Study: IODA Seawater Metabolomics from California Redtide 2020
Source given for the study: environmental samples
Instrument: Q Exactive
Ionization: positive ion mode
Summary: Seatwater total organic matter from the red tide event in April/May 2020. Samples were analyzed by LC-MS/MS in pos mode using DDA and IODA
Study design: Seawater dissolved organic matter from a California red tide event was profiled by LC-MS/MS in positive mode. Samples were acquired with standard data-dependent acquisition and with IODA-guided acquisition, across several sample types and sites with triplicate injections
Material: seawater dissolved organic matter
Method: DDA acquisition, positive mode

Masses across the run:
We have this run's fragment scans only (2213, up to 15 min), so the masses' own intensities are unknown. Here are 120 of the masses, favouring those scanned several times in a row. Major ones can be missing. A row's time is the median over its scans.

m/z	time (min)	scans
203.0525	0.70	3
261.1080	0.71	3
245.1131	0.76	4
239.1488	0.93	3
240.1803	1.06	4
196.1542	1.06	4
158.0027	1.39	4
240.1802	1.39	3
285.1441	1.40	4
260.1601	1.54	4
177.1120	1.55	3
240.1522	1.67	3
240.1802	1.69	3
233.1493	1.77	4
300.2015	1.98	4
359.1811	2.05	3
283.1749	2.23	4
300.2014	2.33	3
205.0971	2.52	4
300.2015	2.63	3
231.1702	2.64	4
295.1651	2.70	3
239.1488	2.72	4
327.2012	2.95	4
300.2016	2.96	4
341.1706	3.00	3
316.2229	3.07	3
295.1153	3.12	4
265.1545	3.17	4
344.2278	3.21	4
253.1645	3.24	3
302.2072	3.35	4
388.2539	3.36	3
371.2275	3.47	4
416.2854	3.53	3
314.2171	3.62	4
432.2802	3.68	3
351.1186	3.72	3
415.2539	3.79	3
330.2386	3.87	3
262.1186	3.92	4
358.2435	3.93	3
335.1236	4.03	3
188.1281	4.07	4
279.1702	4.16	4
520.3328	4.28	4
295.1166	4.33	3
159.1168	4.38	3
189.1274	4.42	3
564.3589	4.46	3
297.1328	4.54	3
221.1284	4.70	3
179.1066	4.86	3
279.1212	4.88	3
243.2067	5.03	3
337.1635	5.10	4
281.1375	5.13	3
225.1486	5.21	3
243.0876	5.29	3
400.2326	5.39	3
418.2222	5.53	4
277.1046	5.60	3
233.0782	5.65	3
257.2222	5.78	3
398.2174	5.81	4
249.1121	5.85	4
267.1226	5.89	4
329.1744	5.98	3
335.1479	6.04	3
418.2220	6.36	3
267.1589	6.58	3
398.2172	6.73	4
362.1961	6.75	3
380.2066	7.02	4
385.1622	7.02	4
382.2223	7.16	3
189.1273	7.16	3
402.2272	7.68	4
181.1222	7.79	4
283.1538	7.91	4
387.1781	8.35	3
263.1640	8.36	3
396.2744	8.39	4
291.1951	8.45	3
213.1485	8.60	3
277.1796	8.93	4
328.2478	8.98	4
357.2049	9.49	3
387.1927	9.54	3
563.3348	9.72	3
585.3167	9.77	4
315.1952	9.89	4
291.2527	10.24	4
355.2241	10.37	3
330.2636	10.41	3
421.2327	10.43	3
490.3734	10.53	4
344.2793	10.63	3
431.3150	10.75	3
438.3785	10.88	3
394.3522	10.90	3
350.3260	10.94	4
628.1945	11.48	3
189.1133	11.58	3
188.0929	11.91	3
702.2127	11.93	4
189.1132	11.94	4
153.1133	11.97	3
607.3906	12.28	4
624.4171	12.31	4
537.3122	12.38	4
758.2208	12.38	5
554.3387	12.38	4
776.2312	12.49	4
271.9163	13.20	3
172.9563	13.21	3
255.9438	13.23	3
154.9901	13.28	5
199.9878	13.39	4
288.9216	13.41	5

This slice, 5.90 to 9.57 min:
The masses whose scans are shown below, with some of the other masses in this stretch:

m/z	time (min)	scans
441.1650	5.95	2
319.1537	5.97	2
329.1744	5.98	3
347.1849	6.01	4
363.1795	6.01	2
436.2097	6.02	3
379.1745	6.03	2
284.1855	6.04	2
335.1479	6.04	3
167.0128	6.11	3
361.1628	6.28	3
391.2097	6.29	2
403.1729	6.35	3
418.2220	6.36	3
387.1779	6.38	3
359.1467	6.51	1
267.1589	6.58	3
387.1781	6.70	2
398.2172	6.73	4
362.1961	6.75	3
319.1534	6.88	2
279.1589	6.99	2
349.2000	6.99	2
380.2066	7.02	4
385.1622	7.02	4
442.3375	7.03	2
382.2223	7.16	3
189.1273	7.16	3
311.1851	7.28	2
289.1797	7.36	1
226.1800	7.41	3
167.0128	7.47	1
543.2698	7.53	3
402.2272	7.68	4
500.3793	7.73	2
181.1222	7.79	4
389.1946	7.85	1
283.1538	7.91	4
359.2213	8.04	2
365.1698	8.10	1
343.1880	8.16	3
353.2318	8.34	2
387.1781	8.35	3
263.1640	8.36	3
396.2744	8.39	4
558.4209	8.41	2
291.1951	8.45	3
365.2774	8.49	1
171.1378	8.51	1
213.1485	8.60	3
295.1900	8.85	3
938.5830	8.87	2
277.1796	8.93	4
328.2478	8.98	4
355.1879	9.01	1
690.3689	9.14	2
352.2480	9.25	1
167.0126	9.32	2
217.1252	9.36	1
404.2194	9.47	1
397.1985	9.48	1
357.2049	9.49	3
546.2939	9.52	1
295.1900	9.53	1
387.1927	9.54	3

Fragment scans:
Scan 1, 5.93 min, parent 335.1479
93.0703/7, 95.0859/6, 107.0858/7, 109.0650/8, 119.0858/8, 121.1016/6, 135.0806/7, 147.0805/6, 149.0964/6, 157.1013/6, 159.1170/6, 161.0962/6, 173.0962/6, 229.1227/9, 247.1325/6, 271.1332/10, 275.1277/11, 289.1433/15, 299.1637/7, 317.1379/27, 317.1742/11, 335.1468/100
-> Neutral losses: H2O to 317.1379, CH2O2 to 289.1433, C2H4O2 to 275.1277, CH2O2 + H2O to 271.1332. By mass alone: 159.1170 C12H15+, 157.1013 C12H13+, 149.0964 C10H13O+, 135.0806 C9H11O+, 119.0858 C9H11+, 109.0650 C7H9O+, 107.0858 C8H11+, 95.0859 C7H11+, 93.0703 C7H9+.

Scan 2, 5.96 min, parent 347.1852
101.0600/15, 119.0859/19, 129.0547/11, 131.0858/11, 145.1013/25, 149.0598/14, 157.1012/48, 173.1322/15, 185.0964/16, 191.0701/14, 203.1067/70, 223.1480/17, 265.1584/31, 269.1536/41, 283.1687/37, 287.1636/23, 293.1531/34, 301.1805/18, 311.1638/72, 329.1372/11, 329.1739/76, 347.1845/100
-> Composition C20H27O5+; not identified further.
Peak assignments: 101.0600 C5H9O2+ | 119.0859 C9H11+ | 129.0547 C6H9O3+ | 131.0858 C10H11+ | 149.0598 C9H9O2+ | 157.1012 C12H13+ | 173.1322 C13H17+ | 185.0964 C13H13O+ | 191.0701 C11H11O3+ | 203.1067 C13H15O2+ | 223.1480 C17H19+ | 265.1584 C19H21O+ | 269.1536 C18H21O2+ (loss of C2H6O3) | 301.1805 C19H25O3+ (loss of CH2O2) | 311.1638 C20H23O3+ (loss of 2 H2O) | 347.1845 C20H27O5+ (precursor)

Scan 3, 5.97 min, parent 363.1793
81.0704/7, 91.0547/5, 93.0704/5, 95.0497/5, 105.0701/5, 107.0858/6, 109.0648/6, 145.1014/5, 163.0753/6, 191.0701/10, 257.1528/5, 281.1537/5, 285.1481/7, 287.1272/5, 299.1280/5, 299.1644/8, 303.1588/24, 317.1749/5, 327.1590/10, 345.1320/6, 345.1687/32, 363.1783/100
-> Formula candidates: C15H28ClN4O4+, score 0.11. Neutral losses: H2O to 345.1687, 2 H2O to 327.1590, C2H4O2 to 303.1588, CH2O2 + H2O to 299.1644. By mass alone: 109.0648 C7H9O+, 107.0858 C8H11+, 105.0701 C8H9+, 95.0497 C6H7O+, 93.0704 C7H9+, 91.0547 C7H7+, 81.0704 C6H9+. Commonly read as 91.0547 (benzyl or tropylium), though other structures fit.

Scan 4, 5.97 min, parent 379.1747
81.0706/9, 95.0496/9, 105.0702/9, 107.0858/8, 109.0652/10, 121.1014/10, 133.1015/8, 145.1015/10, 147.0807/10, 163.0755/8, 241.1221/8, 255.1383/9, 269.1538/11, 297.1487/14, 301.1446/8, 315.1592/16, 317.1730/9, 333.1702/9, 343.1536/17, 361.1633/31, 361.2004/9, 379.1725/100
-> Neutral losses: 2 H2O to 343.1536, CH2O2 to 333.1702, CH2O2 + H2O to 315.1592. By mass alone: 109.0652 C7H9O+, 107.0858 C8H11+, 105.0702 C8H9+, 95.0496 C6H7O+, 81.0706 C6H9+.

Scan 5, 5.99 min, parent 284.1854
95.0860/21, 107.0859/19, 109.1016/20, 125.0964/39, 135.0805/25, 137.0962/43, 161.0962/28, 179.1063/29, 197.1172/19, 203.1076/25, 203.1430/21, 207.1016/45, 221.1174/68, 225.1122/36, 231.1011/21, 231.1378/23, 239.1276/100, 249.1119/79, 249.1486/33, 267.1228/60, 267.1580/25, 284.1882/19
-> Ion C15H26NO4+, likely [M+NH4]+ of C15H22O4; structure open.
Peak assignments: 95.0860 C7H11+ | 107.0859 C8H11+ | 109.1016 C8H13+ | 125.0964 C8H13O+ | 135.0805 C9H11O+ | 137.0962 C9H13O+ | 179.1063 C11H15O2+ | 197.1172 C11H17O3+ (loss of C4H9NO) | 203.1076 C13H15O2+ | 203.1430 C14H19O+ | 207.1016 C12H15O3+ | 221.1174 C13H17O3+ | 225.1122 C12H17O4+ (loss of C3H9N) | 231.1378 C15H19O2+ (loss of 2 H2O + NH3) | 239.1276 C13H19O4+ (loss of C2H7N) | 249.1486 C15H21O3+ (loss of H2O + NH3) | 284.1882 C15H26NO4+ (precursor)

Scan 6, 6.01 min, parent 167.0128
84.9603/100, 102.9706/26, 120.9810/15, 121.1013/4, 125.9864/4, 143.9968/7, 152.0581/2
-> Likely inorganic or metal-containing ion.

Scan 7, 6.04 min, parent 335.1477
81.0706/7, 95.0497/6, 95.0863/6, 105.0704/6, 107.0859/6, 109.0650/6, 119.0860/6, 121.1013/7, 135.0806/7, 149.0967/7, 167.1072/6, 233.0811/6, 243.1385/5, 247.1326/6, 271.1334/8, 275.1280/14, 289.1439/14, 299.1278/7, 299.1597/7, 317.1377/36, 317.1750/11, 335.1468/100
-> Neutral losses: H2O to 317.1377, CH2O2 to 289.1439, C2H4O2 to 275.1280, CH2O2 + H2O to 271.1334. By mass alone: 167.1072 C10H15O2+, 149.0967 C10H13O+, 135.0806 C9H11O+, 119.0860 C9H11+, 109.0650 C7H9O+, 107.0859 C8H11+, 105.0704 C8H9+, 95.0863 C7H11+, 95.0497 C6H7O+, 81.0706 C6H9+.

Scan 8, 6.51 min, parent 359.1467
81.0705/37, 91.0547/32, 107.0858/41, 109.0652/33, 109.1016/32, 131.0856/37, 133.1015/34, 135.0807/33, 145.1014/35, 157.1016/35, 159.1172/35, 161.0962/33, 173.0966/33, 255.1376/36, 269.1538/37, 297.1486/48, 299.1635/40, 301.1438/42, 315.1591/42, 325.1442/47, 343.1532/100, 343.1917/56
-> Tentative composition C18H24NaO6+.
Peak assignments: 81.0705 C6H9+ | 91.0547 C7H7+ | 107.0858 C8H11+ | 109.0652 C7H9O+ | 109.1016 C8H13+ | 131.0856 C10H11+ | 135.0807 C9H11O+ | 157.1016 C12H13+ | 159.1172 C12H15+ | 161.0962 C11H13O+ | 173.0966 C12H13O+ | 255.1376 C17H19O2+ | 301.1438 C18H21O4+

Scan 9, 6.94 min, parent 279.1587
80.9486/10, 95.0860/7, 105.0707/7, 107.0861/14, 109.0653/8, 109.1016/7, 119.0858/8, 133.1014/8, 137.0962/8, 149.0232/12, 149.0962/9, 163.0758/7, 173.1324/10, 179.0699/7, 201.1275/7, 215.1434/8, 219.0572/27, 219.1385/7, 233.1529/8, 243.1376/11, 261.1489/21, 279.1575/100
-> Neutral losses: H2O to 261.1489, 2 H2O to 243.1376, CH2O2 to 233.1529, CH2O2 + H2O to 215.1434. By mass alone: 173.1324 C13H17+, 149.0962 C10H13O+, 137.0962 C9H13O+, 119.0858 C9H11+, 109.1016 C8H13+, 109.0653 C7H9O+, 107.0861 C8H11+, 105.0707 C8H9+, 95.0860 C7H11+.

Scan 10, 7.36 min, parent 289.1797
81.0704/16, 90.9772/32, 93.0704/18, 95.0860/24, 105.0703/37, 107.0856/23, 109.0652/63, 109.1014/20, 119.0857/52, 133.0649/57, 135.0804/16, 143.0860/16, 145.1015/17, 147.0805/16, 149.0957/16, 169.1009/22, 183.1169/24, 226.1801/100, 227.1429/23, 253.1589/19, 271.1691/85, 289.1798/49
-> Composition C18H25O3+; not identified further.
Peak assignments: 81.0704 C6H9+ | 93.0704 C7H9+ | 95.0860 C7H11+ | 105.0703 C8H9+ | 107.0856 C8H11+ | 109.0652 C7H9O+ | 109.1014 C8H13+ | 119.0857 C9H11+ | 133.0649 C9H9O+ | 135.0804 C9H11O+ | 143.0860 C11H11+ | 147.0805 C10H11O+ | 149.0957 C10H13O+ | 169.1009 C13H13+ | 183.1169 C14H15+ | 227.1429 C16H19O+ (loss of C2H6O2) | 253.1589 C18H21O+ (loss of 2 H2O) | 271.1691 C18H23O2+ (loss of H2O) | 289.1798 C18H25O3+ (precursor)

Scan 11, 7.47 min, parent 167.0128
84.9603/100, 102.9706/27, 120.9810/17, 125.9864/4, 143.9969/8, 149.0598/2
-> Likely inorganic or metal-containing ion.

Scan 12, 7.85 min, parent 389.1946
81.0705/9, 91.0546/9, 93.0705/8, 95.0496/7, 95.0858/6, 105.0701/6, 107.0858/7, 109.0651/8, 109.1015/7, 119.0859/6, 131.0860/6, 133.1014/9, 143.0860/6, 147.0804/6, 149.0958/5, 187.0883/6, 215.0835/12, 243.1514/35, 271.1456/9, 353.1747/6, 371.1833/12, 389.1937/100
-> Neutral losses: 2 H2O to 353.1747. By mass alone: 143.0860 C11H11+, 131.0860 C10H11+, 119.0859 C9H11+, 109.1015 C8H13+, 109.0651 C7H9O+, 107.0858 C8H11+, 105.0701 C8H9+, 95.0858 C7H11+, 95.0496 C6H7O+, 93.0705 C7H9+, 91.0546 C7H7+, 81.0705 C6H9+. Commonly read as 91.0546 (benzyl or tropylium), though other structures fit.

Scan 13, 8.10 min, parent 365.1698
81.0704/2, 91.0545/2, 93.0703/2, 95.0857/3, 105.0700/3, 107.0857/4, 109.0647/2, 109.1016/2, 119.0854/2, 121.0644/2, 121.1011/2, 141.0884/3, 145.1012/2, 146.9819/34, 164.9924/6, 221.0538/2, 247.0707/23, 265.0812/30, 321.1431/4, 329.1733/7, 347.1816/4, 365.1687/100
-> Likely bis(2-butoxyethyl) 2-hydroxyethyl phosphate, CCCCOCCOP(=O)(OCCO)OCCOCCCC (C14H31O7P, [M+Na]+). Class: Organic phosphoric acids and derivatives.
Chance of each structure for C14H31O7P [M+Na]+: bis(2-butoxyethyl) 2-hydroxyethyl phosphate, CCCCOCCOP(=O)(OCCO)OCCOCCCC 0.70 | other 0.30
Peak assignments: 81.0704 C6H9+ | 91.0545 C7H7+ | 93.0703 C7H9+ | 95.0857 C7H11+ | 105.0700 C8H9+ | 107.0857 C8H11+ | 109.0647 C7H9O+ | 109.1016 C8H13+ | 119.0854 C9H11+ | 121.0644 C8H9O+ | 141.0884 C6H14NaO2+ | 146.9819 C2H5NaO4P+ | 164.9924 C2H7NaO5P+ | 247.0707 C8H17NaO5P+ | 265.0812 C8H19NaO6P+ | 329.1733 C13H30O7P+ (loss of CHNa) | 365.1687 C14H31NaO7P+ (precursor)

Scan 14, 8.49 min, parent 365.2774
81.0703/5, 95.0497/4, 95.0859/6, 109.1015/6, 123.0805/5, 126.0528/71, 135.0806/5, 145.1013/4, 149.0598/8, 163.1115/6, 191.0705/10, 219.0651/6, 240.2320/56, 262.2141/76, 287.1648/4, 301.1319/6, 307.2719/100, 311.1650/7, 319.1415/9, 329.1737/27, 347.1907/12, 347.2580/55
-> By mass alone: 135.0806 C9H11O+, 109.1015 C8H13+, 95.0859 C7H11+, 81.0703 C6H9+.

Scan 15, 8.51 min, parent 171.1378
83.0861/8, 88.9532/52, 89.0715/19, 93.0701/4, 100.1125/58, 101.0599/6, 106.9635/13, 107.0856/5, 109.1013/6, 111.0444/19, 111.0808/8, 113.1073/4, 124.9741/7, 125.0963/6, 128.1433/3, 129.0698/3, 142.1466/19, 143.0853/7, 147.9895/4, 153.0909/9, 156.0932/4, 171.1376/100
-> Ion C10H19O2+, likely [M+H]+ of C10H18O2; structure open. Some main peaks are unassigned, so the spectrum may be mixed.

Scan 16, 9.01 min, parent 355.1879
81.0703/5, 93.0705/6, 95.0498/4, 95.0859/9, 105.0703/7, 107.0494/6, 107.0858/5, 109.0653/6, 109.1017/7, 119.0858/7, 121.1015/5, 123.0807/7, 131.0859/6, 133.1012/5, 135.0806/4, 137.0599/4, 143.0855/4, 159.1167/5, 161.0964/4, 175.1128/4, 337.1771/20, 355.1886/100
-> Tentative composition C20H28NaO4+.
Peak assignments: 81.0703 C6H9+ | 93.0705 C7H9+ | 95.0498 C6H7O+ | 95.0859 C7H11+ | 105.0703 C8H9+ | 107.0494 C7H7O+ | 107.0858 C8H11+ | 109.0653 C7H9O+ | 109.1017 C8H13+ | 119.0858 C9H11+ | 123.0807 C8H11O+ | 131.0859 C10H11+ | 135.0806 C9H11O+ | 137.0599 C8H9O2+ | 143.0855 C11H11+ | 159.1167 C12H15+ | 161.0964 C11H13O+ | 175.1128 C12H15O+ | 337.1771 C20H26NaO3+ (loss of H2O) | 355.1886 C20H28NaO4+ (precursor)

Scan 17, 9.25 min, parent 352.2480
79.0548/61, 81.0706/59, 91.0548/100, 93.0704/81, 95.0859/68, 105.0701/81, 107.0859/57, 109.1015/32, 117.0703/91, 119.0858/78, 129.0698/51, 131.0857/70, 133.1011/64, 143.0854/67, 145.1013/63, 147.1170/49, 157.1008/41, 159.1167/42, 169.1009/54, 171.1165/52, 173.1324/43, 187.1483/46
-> Ion C20H34NO4+, likely [M+NH4]+ of C20H30O4; structure open.
Peak assignments: 79.0548 C6H7+ | 81.0706 C6H9+ | 91.0548 C7H7+ | 93.0704 C7H9+ | 95.0859 C7H11+ | 105.0701 C8H9+ | 107.0859 C8H11+ | 109.1015 C8H13+ | 117.0703 C9H9+ | 119.0858 C9H11+ | 129.0698 C10H9+ | 131.0857 C10H11+ | 143.0854 C11H11+ | 147.1170 C11H15+ | 157.1008 C12H13+ | 159.1167 C12H15+ | 169.1009 C13H13+ | 171.1165 C13H15+ | 173.1324 C13H17+ | 187.1483 C14H19+

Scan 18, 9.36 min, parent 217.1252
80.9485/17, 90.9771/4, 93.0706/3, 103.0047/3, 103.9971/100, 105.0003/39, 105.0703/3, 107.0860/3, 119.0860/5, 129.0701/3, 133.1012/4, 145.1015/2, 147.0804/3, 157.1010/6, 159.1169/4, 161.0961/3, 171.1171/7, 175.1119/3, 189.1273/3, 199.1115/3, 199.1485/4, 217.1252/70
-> Unknown.

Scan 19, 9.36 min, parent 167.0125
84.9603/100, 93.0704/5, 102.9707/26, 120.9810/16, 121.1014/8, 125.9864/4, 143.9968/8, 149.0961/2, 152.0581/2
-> Likely inorganic or metal-containing ion.

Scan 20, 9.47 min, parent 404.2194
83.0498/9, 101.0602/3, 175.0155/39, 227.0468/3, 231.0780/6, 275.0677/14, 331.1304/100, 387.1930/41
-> Likely metal adduct ion.

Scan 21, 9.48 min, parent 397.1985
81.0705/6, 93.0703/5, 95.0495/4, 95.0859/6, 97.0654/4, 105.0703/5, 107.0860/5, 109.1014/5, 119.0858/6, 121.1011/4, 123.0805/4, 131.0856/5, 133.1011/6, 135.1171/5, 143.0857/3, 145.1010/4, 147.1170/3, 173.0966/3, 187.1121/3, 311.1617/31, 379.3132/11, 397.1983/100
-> Ion C22H30NaO5+, likely [M+Na]+ of C22H30O5; structure open.
Peak assignments: 81.0705 C6H9+ | 93.0703 C7H9+ | 95.0495 C6H7O+ | 95.0859 C7H11+ | 97.0654 C6H9O+ | 105.0703 C8H9+ | 107.0860 C8H11+ | 109.1014 C8H13+ | 119.0858 C9H11+ | 123.0805 C8H11O+ | 131.0856 C10H11+ | 135.1171 C10H15+ | 143.0857 C11H11+ | 147.1170 C11H15+ | 173.0966 C12H13O+ | 187.1121 C13H15O+ | 311.1617 C18H24NaO3+ (loss of C4H6O2) | 397.1983 C22H30NaO5+ (precursor)

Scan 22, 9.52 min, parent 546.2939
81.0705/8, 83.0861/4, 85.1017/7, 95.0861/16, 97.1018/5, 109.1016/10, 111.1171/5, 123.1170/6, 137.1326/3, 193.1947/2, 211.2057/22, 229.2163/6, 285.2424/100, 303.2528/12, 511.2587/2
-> Tentatively the lipid SQMG 14:0 (C23H44O11S, [M+NH4]+).
Peak assignments: 81.0705 C6H9+ | 85.1017 C6H13+ | 95.0861 C7H11+ | 97.1018 C7H13+ | 109.1016 C8H13+ | 111.1171 C8H15+ | 123.1170 C9H15+ | 211.2057 C14H27O+ | 229.2163 C14H29O2+ | 285.2424 C17H33O3+ | 303.2528 C17H35O4+

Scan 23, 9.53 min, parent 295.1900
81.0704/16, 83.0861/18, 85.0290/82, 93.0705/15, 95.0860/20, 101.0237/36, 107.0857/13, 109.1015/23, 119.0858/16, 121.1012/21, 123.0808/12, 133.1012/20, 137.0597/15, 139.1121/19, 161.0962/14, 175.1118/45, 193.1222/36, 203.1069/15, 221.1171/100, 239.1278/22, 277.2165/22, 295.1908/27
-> Ion C17H27O4+, likely [M+H]+ of C17H26O4; structure open.
Peak assignments: 81.0704 C6H9+ | 83.0861 C6H11+ | 85.0290 C4H5O2+ | 93.0705 C7H9+ | 95.0860 C7H11+ | 101.0237 C4H5O3+ | 107.0857 C8H11+ | 109.1015 C8H13+ | 119.0858 C9H11+ | 123.0808 C8H11O+ | 137.0597 C8H9O2+ | 139.1121 C9H15O+ | 161.0962 C11H13O+ | 175.1118 C12H15O+ | 193.1222 C12H17O2+ | 221.1171 C13H17O3+ (loss of C4H10O) | 239.1278 C13H19O4+ (loss of C4H8) | 295.1908 C17H27O4+ (precursor)

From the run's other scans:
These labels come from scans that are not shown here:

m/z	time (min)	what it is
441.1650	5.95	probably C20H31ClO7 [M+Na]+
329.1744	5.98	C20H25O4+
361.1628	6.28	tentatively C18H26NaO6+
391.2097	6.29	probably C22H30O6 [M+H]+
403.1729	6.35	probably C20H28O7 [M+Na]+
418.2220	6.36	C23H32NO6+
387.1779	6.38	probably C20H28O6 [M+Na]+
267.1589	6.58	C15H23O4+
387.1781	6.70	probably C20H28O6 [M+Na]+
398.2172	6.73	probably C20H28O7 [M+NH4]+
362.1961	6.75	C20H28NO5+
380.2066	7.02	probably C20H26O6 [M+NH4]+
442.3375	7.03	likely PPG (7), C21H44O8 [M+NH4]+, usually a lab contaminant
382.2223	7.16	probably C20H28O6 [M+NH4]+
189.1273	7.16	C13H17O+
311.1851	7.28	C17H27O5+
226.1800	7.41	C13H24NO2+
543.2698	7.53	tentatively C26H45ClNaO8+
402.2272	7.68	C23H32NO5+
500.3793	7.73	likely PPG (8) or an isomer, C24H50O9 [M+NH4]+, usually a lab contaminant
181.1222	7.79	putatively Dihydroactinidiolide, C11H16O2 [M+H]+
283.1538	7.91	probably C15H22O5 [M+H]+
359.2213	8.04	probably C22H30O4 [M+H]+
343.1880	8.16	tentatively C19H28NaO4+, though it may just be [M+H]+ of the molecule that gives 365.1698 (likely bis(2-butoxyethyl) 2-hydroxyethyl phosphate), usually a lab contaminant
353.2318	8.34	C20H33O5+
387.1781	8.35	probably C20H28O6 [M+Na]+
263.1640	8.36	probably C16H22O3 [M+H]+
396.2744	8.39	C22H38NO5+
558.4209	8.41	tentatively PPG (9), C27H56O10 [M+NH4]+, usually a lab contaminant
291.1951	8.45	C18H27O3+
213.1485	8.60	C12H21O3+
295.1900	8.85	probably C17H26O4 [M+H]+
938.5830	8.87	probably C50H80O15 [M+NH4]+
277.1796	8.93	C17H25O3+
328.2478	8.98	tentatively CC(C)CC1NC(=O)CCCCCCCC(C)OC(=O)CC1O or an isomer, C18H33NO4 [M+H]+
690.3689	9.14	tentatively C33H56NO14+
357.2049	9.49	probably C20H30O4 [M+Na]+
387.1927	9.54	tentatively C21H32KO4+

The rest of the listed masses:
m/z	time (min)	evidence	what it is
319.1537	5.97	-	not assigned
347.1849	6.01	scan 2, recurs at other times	C20H27O5+ (perhaps background, or a peak's tail)
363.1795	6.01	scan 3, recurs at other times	not assigned (perhaps background, or a peak's tail)
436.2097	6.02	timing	probably [M+NH4]+ of the molecule that gives 441.1650 (C20H31ClO7)
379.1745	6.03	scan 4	not assigned
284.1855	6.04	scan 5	probably C15H22O4 [M+NH4]+
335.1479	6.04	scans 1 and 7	not assigned
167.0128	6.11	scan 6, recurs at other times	probably an inorganic or metal-containing ion (perhaps background, or a peak's tail)
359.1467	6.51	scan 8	tentatively C18H24NaO6+
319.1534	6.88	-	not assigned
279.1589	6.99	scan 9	not assigned
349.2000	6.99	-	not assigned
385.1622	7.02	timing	probably [M+Na]+ of the molecule that gives 380.2066 (C20H26O6)
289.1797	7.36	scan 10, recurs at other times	C18H25O3+ (perhaps background, or a peak's tail)
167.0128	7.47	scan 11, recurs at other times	probably an inorganic or metal-containing ion (perhaps background, or a peak's tail)
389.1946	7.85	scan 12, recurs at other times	not assigned (perhaps background, or a peak's tail)
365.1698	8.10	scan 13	likely bis(2-butoxyethyl) 2-hydroxyethyl phosphate, C14H31O7P [M+Na]+, usually a lab contaminant
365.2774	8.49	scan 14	not assigned
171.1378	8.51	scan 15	probably C10H18O2 [M+H]+ (the spectrum may be mixed)
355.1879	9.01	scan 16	tentatively C20H28NaO4+
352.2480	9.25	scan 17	probably C20H30O4 [M+NH4]+
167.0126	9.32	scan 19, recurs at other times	probably an inorganic or metal-containing ion (perhaps background, or a peak's tail)
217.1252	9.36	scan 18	not assigned
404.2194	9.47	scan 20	probably a metal adduct ion
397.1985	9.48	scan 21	probably C22H30O5 [M+Na]+
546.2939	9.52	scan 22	tentatively SQMG 14:0, C23H44O11S [M+NH4]+
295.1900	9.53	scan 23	probably C17H26O4 [M+H]+

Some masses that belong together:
- At 5.95 min, 2 masses probably come from one molecule, C20H31ClO7: 441.1650 [M+Na]+ and 436.2097 [M+NH4]+.
- At 7.02 min, 2 masses probably come from one molecule, C20H26O6: 380.2066 [M+NH4]+ and 385.1622 [M+Na]+.